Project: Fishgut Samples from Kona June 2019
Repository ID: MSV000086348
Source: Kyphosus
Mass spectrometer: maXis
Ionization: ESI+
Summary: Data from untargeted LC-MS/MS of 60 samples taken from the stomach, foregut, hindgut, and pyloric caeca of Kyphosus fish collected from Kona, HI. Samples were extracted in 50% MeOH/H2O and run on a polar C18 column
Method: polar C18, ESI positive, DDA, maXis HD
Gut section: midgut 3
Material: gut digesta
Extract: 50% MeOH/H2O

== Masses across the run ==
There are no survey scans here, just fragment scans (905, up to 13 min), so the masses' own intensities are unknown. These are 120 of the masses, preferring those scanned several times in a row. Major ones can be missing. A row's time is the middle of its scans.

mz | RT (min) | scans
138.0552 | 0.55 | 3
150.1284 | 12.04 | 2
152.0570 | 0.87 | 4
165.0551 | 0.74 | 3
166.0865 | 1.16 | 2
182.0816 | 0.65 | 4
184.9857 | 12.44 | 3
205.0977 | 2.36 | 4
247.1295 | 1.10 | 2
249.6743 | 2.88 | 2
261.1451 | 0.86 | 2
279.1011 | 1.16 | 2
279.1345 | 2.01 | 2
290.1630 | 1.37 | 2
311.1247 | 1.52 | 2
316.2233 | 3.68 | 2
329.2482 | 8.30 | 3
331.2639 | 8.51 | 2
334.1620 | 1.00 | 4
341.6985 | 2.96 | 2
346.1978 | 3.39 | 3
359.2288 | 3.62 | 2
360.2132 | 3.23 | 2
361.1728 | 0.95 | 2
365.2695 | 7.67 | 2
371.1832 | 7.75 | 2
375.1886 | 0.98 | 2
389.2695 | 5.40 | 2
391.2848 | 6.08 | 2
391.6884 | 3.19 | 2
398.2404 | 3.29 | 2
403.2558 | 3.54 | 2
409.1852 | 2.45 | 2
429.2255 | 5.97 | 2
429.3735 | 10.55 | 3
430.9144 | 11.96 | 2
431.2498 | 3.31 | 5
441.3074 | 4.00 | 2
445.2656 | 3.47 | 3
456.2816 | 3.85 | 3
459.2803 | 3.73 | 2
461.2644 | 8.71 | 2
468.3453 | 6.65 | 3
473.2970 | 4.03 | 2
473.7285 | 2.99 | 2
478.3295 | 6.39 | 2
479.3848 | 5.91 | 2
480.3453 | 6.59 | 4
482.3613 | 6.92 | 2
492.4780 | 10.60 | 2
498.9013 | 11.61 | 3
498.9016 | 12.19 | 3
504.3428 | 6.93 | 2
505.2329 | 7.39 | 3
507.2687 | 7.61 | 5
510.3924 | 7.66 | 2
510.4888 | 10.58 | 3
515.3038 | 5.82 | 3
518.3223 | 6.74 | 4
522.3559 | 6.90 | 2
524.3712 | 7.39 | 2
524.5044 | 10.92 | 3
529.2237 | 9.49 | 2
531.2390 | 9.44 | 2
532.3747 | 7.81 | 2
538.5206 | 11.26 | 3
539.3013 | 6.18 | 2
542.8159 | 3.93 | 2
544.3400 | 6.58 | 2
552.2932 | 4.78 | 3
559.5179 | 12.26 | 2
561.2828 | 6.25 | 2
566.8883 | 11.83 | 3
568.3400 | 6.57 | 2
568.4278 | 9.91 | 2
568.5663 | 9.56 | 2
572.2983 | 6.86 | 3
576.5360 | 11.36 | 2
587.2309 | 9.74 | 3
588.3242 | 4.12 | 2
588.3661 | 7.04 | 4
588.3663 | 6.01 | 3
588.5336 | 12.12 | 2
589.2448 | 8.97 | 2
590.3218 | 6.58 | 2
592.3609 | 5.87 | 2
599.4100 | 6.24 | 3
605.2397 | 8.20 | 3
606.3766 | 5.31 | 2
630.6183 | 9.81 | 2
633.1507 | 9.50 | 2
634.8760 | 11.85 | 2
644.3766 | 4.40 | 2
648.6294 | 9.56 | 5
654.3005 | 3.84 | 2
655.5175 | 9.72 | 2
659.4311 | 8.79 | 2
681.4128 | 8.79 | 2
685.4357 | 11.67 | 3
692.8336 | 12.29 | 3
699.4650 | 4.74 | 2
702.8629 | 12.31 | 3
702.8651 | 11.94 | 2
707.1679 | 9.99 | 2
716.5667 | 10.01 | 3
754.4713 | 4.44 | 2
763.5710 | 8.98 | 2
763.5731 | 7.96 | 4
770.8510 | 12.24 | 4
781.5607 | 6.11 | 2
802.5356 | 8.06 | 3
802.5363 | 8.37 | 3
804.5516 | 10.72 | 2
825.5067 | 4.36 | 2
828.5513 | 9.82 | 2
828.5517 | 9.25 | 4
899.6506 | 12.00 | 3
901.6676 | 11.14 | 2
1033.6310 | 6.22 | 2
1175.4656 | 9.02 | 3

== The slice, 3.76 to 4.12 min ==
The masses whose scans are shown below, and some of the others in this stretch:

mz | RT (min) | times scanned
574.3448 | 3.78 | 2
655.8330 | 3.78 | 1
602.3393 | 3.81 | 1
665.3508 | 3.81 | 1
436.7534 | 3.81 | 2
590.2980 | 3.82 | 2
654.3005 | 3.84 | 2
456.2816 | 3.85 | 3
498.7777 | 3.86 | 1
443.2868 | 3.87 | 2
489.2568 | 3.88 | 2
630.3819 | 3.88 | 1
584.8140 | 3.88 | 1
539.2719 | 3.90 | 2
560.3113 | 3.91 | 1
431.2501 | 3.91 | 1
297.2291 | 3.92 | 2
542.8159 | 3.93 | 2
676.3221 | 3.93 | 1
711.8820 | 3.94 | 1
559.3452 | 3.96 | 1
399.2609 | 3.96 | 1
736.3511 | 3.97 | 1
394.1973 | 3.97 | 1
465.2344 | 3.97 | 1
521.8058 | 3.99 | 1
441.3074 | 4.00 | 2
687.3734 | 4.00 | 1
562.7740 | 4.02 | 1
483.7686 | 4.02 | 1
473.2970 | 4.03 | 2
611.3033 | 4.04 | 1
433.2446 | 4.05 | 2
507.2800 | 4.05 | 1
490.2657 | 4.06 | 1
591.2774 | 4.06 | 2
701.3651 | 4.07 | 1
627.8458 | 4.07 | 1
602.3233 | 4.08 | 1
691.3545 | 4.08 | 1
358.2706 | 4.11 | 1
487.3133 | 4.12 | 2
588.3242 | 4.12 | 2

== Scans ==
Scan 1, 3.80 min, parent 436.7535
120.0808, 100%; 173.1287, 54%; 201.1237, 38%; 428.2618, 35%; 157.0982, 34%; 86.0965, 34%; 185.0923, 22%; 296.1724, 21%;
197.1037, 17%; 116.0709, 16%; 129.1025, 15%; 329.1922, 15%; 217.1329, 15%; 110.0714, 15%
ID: By mass alone: 129.1025 C6H13N2O+, 120.0808 C8H10N+, 116.0709 C5H10NO2+, 110.0714 C5H8N3+, 86.0965 C5H12N+. No formula scored well. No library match.

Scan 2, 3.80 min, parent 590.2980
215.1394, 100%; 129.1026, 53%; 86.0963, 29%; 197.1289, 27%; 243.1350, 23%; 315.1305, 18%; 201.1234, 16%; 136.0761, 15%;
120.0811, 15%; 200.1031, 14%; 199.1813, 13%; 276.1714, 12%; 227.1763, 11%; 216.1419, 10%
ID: By mass alone: 136.0761 C8H10NO+, 129.1026 C6H13N2O+, 120.0811 C8H10N+, 86.0963 C5H12N+. No formula scored well. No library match.

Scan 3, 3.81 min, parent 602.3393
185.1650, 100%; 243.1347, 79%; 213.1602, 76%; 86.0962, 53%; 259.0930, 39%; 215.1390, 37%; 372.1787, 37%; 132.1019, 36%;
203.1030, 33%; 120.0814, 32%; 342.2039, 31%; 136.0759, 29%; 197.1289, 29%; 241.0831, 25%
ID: Fragments: 259.0930 C10H15N2O6+, 243.1347 C11H19N2O4+, 215.1390 C10H19N2O3+, 213.1602 C11H21N2O2+, 185.1650 C10H21N2O+, 86.0962 C5H12N+. C27H48N5O10+; most likely C27H47N5O10 as [M+H]+. No structure assigned. Confidence 0.97.

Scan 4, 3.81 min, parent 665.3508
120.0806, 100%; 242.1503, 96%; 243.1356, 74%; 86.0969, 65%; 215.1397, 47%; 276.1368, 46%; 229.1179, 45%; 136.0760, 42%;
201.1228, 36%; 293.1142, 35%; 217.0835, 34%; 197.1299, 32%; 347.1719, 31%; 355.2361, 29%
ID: By mass alone: 136.0760 C8H10NO+, 120.0806 C8H10N+, 86.0969 C5H12N+. No formula scored well. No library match.

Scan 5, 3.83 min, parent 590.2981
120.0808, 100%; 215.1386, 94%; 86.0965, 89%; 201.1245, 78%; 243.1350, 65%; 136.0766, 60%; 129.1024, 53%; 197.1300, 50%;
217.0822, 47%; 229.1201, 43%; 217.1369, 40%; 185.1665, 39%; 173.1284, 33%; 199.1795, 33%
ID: By mass alone: 136.0766 C8H10NO+, 120.0808 C8H10N+, 86.0965 C5H12N+. No formula scored well. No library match.

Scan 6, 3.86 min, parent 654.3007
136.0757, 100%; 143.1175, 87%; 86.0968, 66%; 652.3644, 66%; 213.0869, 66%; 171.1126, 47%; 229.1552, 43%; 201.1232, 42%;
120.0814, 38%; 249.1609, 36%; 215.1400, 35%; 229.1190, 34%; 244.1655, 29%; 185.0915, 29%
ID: By mass alone: 120.0814 C8H10N+, 86.0968 C5H12N+. No formula scored well. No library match.

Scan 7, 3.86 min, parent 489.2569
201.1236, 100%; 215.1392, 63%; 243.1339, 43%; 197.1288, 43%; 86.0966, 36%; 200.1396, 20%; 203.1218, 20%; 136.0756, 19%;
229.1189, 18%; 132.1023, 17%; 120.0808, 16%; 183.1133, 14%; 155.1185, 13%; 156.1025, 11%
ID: Assigned product ions: 243.1339 C11H19N2O4+, 215.1392 C10H19N2O3+, 201.1236 C9H17N2O3+, 197.1288 C10H17N2O2+. Tentative composition C21H37N4O9+. Confidence 0.55.

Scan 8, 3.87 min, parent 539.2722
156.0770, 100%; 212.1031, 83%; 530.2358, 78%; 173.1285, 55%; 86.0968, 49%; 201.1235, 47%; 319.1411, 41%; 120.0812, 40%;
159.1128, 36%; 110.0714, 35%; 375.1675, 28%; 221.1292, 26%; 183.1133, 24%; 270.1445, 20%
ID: By mass alone: 156.0770 C6H10N3O2+, 120.0812 C8H10N+, 110.0714 C5H8N3+, 86.0968 C5H12N+. No formula scored well. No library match.

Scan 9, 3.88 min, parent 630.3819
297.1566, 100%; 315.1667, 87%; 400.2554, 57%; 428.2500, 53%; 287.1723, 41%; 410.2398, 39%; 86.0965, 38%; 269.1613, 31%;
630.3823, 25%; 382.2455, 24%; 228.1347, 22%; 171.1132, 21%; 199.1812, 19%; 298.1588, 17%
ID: C28H52N7O9+; most likely C28H51N7O9 as [M+H]+. No structure assigned. Confidence 0.98.

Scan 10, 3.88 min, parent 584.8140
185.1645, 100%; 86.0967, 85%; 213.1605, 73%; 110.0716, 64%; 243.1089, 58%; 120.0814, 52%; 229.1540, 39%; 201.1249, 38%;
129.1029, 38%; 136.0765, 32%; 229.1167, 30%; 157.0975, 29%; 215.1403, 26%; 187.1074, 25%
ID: By mass alone: 157.0975 C7H13N2O2+, 136.0765 C8H10NO+, 129.1029 C6H13N2O+, 120.0814 C8H10N+, 86.0967 C5H12N+. No formula scored well. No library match.

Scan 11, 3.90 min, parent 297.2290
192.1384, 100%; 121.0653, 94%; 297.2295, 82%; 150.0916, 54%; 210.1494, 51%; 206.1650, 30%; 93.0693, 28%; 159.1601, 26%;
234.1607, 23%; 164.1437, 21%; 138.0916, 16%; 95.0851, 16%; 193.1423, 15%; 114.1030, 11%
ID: Precursor loses C3H9NO2 to 206.1650. By mass alone: 164.1437 C11H18N+, 159.1601 C7H19N4+, 150.0916 C9H12NO+, 138.0916 C8H12NO+, 93.0693 C7H9+. Ranked ion formulas (unconfirmed): C15H29N4O2+ 0.32. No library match.

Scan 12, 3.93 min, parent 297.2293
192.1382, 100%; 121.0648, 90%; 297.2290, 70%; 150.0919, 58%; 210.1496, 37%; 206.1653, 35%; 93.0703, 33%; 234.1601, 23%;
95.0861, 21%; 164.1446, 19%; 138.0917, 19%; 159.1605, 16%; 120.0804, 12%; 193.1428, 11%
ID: Precursor loses C3H9NO2 to 206.1653. By mass alone: 164.1446 C11H18N+, 150.0919 C9H12NO+, 138.0917 C8H12NO+, 95.0861 C7H11+, 93.0703 C7H9+. Ranked ion formulas (unconfirmed): C15H29N4O2+ 0.27. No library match.

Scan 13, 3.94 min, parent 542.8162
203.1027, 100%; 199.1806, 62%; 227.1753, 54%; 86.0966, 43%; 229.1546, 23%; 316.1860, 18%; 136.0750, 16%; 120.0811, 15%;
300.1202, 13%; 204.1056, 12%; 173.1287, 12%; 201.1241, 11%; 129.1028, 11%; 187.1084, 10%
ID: By mass alone: 129.1028 C6H13N2O+, 120.0811 C8H10N+, 86.0966 C5H12N+. No formula scored well. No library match.

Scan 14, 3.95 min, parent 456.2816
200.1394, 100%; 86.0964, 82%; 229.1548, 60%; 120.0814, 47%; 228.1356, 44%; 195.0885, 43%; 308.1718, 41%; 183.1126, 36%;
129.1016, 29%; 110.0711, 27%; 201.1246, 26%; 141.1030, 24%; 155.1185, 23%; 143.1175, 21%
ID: Peaks explained: 200.1394 C9H18N3O2+, 86.0964 C5H12N+. C21H38N5O6+; most likely C21H37N5O6 as [M+H]+. No structure assigned. Confidence 0.75.

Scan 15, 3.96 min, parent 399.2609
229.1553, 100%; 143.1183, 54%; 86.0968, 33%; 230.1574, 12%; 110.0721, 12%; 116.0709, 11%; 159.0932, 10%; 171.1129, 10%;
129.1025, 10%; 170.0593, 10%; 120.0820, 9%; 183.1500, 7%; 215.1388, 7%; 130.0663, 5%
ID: Fragment formulas: 229.1553 C11H21N2O3+, 143.1183 C7H15N2O+, 86.0968 C5H12N+. C19H35N4O5+; most likely C19H34N4O5 as [M+H]+. No structure assigned. Confidence 0.95. Class: Polypeptides.

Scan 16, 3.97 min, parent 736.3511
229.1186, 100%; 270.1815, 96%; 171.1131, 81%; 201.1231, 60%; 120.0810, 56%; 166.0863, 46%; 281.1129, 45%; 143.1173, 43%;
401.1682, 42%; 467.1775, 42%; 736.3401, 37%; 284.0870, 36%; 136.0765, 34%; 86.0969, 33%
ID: By mass alone: 136.0765 C8H10NO+, 120.0810 C8H10N+, 86.0969 C5H12N+. No formula scored well. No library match.

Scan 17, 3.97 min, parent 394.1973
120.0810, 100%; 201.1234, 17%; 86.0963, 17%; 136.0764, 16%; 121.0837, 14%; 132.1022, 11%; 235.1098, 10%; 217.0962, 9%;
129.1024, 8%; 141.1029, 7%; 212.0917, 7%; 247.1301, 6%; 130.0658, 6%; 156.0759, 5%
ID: Assigned ions: 201.1234 C9H17N2O3+, 120.0810 C8H10N+, 86.0963 C5H12N+. C19H28N3O6+; most likely C19H27N3O6 as [M+H]+. No structure assigned. Confidence 0.93. Class: Polypeptides.
Possible structures for C19H27N3O6 [M+H]+ (probability): Phe-Asp-Ile, CCC(C)C(NC(=O)C(CC(=O)O)NC(=O)C(N)Cc1ccccc1)C(=O)O: 19%; Phe-Asp-Leu, CC(C)CC(NC(=O)C(CC(=O)O)NC(=O)C(N)Cc1ccccc1)C(=O)O: 13%; none of these: 68%

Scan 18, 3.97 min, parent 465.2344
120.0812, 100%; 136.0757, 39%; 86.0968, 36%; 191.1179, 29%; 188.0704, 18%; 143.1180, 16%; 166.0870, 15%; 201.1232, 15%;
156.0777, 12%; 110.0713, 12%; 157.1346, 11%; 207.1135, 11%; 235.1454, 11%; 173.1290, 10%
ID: Fragments: 191.1179 C11H15N2O+, 136.0757 C8H10NO+, 120.0812 C8H10N+, 86.0968 C5H12N+. C22H33N4O7+; most likely C22H32N4O7 as [M+H]+. No structure assigned. Confidence 0.99.

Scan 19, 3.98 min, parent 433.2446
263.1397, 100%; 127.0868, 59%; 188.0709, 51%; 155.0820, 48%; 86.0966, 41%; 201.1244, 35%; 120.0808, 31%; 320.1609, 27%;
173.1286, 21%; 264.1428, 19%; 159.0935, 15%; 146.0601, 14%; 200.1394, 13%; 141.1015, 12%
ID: Fragments: 263.1397 C14H19N2O3+, 201.1244 C9H17N2O3+, 188.0709 C11H10NO2+, 155.0820 C7H11N2O2+, 127.0868 C6H11N2O+, 86.0966 C5H12N+. C22H33N4O5+; most likely C22H32N4O5 as [M+H]+. No structure assigned. Confidence 0.73.
Possible structures for C22H32N4O5 [M+H]+ (probability): CC(C)CC(N)C(=O)NCC(=O)N1CCCC1C(=O)NC(Cc1ccccc1)C(=O)O (in silico): 6%; CC(N)C(=O)NC(C(=O)N1CCCC1C(=O)NC(Cc1ccccc1)C(=O)O)C(C)C: 5%; CCC(C)C(N)C(=O)NCC(=O)N1CCCC1C(=O)NC(Cc1ccccc1)C(=O)O (in silico): 3%; none of these: 86%

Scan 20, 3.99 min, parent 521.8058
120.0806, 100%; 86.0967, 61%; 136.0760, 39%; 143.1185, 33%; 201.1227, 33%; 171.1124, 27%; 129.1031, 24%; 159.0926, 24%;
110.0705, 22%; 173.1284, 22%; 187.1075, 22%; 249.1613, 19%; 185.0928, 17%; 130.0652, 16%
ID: By mass alone: 143.1185 C7H15N2O+, 136.0760 C8H10NO+, 129.1031 C6H13N2O+, 120.0806 C8H10N+, 86.0967 C5H12N+. No formula scored well. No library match.

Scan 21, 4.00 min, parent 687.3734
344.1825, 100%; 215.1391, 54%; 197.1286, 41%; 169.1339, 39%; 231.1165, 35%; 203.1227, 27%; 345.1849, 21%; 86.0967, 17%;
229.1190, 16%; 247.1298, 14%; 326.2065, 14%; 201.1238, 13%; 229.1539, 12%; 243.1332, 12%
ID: By mass alone: 86.0967 C5H12N+. No formula scored well. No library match.

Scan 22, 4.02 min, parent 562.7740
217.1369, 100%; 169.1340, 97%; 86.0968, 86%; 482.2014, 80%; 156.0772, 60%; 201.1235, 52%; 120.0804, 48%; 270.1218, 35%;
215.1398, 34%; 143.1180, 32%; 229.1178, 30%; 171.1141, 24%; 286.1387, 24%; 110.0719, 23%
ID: By mass alone: 169.1340 C9H17N2O+, 120.0804 C8H10N+, 86.0968 C5H12N+. No formula scored well. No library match.

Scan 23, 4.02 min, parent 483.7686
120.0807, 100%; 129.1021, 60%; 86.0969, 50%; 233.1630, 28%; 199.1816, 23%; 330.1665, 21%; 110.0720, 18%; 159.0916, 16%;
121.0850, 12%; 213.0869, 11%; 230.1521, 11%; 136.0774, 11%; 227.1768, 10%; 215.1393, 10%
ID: By mass alone: 159.0916 C10H11N2+, 120.0807 C8H10N+, 86.0969 C5H12N+. No formula scored well. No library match.

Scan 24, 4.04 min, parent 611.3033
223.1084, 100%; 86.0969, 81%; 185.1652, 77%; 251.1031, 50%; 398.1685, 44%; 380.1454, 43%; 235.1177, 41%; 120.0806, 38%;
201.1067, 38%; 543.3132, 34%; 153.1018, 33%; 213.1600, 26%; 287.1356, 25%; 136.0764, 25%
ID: By mass alone: 136.0764 C8H10NO+, 120.0806 C8H10N+, 86.0969 C5H12N+. No formula scored well. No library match.

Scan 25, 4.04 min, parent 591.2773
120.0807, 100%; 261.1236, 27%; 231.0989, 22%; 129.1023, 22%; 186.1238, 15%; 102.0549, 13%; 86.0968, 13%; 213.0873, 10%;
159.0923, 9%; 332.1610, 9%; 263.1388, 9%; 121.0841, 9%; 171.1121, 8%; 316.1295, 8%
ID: By mass alone: 159.0923 C10H11N2+, 120.0807 C8H10N+, 102.0549 C4H8NO2+, 86.0968 C5H12N+. No formula scored well. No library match.

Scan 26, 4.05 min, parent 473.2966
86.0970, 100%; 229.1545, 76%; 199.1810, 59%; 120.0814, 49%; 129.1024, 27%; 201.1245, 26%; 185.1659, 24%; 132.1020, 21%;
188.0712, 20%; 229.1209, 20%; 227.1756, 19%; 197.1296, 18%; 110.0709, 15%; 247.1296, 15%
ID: C22H41N4O7+; most likely C22H40N4O7 as [M+H]+. No structure assigned. A better scan would help confirm this. Confidence 0.90.

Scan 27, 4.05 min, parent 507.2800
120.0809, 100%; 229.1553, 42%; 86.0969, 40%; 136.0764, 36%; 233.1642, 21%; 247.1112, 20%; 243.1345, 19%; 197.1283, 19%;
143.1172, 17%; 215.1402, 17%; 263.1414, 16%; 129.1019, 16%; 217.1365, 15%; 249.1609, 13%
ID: C25H39N4O7+; most likely C25H38N4O7 as [M+H]+. No structure assigned. A better scan would help confirm this. Confidence 0.81.

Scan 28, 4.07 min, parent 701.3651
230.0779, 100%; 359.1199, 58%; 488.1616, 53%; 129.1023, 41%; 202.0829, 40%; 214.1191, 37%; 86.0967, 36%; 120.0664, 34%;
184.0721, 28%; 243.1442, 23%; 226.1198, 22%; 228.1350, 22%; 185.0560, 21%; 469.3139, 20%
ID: By mass alone: 120.0664 C4H10NO3+, 86.0967 C5H12N+. Ranked ion formulas (unconfirmed): C38H52ClF2N4O4+ 0.22. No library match.

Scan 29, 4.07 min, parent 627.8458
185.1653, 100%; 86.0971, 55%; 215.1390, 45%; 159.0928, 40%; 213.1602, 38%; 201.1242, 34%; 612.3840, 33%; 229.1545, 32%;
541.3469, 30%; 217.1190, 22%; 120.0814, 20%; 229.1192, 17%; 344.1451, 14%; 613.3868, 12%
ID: By mass alone: 120.0814 C8H10N+, 86.0971 C5H12N+. No formula scored well. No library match.

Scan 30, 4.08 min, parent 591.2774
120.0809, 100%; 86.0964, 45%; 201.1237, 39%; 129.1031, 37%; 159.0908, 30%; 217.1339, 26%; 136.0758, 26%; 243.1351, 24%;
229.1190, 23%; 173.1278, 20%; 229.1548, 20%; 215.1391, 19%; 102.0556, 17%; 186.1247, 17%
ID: By mass alone: 129.1031 C6H13N2O+, 120.0809 C8H10N+, 102.0556 C4H8NO2+, 86.0964 C5H12N+. No formula scored well. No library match.

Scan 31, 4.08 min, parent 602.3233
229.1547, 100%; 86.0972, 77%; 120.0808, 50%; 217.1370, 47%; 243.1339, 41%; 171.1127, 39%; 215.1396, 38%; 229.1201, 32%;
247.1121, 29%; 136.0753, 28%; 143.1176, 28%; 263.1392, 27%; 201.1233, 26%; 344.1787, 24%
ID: C27H48N5O8S+; most likely C27H47N5O8S as [M+H]+. No structure assigned. A better scan would help confirm this. Confidence 0.89.

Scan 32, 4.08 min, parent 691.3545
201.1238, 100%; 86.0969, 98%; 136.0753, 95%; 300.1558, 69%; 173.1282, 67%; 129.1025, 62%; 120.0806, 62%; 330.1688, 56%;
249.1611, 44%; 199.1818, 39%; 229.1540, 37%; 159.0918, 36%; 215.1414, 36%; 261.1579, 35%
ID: By mass alone: 159.0918 C10H11N2+, 129.1025 C6H13N2O+, 120.0806 C8H10N+, 86.0969 C5H12N+. No formula scored well. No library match.

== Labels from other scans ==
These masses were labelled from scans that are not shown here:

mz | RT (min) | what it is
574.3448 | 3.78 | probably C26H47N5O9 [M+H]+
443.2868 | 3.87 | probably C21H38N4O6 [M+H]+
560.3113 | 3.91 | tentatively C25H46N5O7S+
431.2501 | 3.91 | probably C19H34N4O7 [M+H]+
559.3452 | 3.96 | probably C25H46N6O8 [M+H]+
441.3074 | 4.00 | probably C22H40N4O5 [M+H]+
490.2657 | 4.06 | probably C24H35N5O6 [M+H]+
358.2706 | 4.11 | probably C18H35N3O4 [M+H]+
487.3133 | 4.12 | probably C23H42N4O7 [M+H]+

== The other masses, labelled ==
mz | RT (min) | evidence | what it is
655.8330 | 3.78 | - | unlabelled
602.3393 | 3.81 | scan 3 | probably C27H47N5O10 [M+H]+
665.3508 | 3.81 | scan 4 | unlabelled
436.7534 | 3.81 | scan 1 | unlabelled
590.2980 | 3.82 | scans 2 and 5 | unlabelled
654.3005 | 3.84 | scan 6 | unlabelled
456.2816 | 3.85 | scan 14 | probably C21H37N5O6 [M+H]+
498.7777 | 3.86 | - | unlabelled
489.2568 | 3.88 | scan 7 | tentatively C21H37N4O9+
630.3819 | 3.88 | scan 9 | probably C28H51N7O9 [M+H]+
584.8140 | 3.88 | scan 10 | unlabelled
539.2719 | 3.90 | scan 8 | unlabelled
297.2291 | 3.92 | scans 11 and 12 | unlabelled
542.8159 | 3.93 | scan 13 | unlabelled
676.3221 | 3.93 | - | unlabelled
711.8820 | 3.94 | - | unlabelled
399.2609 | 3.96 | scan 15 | probably C19H34N4O5 [M+H]+
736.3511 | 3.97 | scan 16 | unlabelled
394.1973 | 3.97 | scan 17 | probably C19H27N3O6 [M+H]+
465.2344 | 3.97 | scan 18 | probably C22H32N4O7 [M+H]+
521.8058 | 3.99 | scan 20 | unlabelled
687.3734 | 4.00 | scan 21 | unlabelled
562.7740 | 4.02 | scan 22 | unlabelled
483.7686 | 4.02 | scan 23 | unlabelled
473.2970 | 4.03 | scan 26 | probably C22H40N4O7 [M+H]+
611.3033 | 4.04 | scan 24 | unlabelled
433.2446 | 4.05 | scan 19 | probably C22H32N4O5 [M+H]+
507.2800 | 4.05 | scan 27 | probably C25H38N4O7 [M+H]+
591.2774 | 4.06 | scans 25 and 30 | unlabelled
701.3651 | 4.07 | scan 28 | unlabelled
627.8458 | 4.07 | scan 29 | unlabelled
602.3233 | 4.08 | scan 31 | probably C27H47N5O8S [M+H]+
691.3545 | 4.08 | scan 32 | unlabelled
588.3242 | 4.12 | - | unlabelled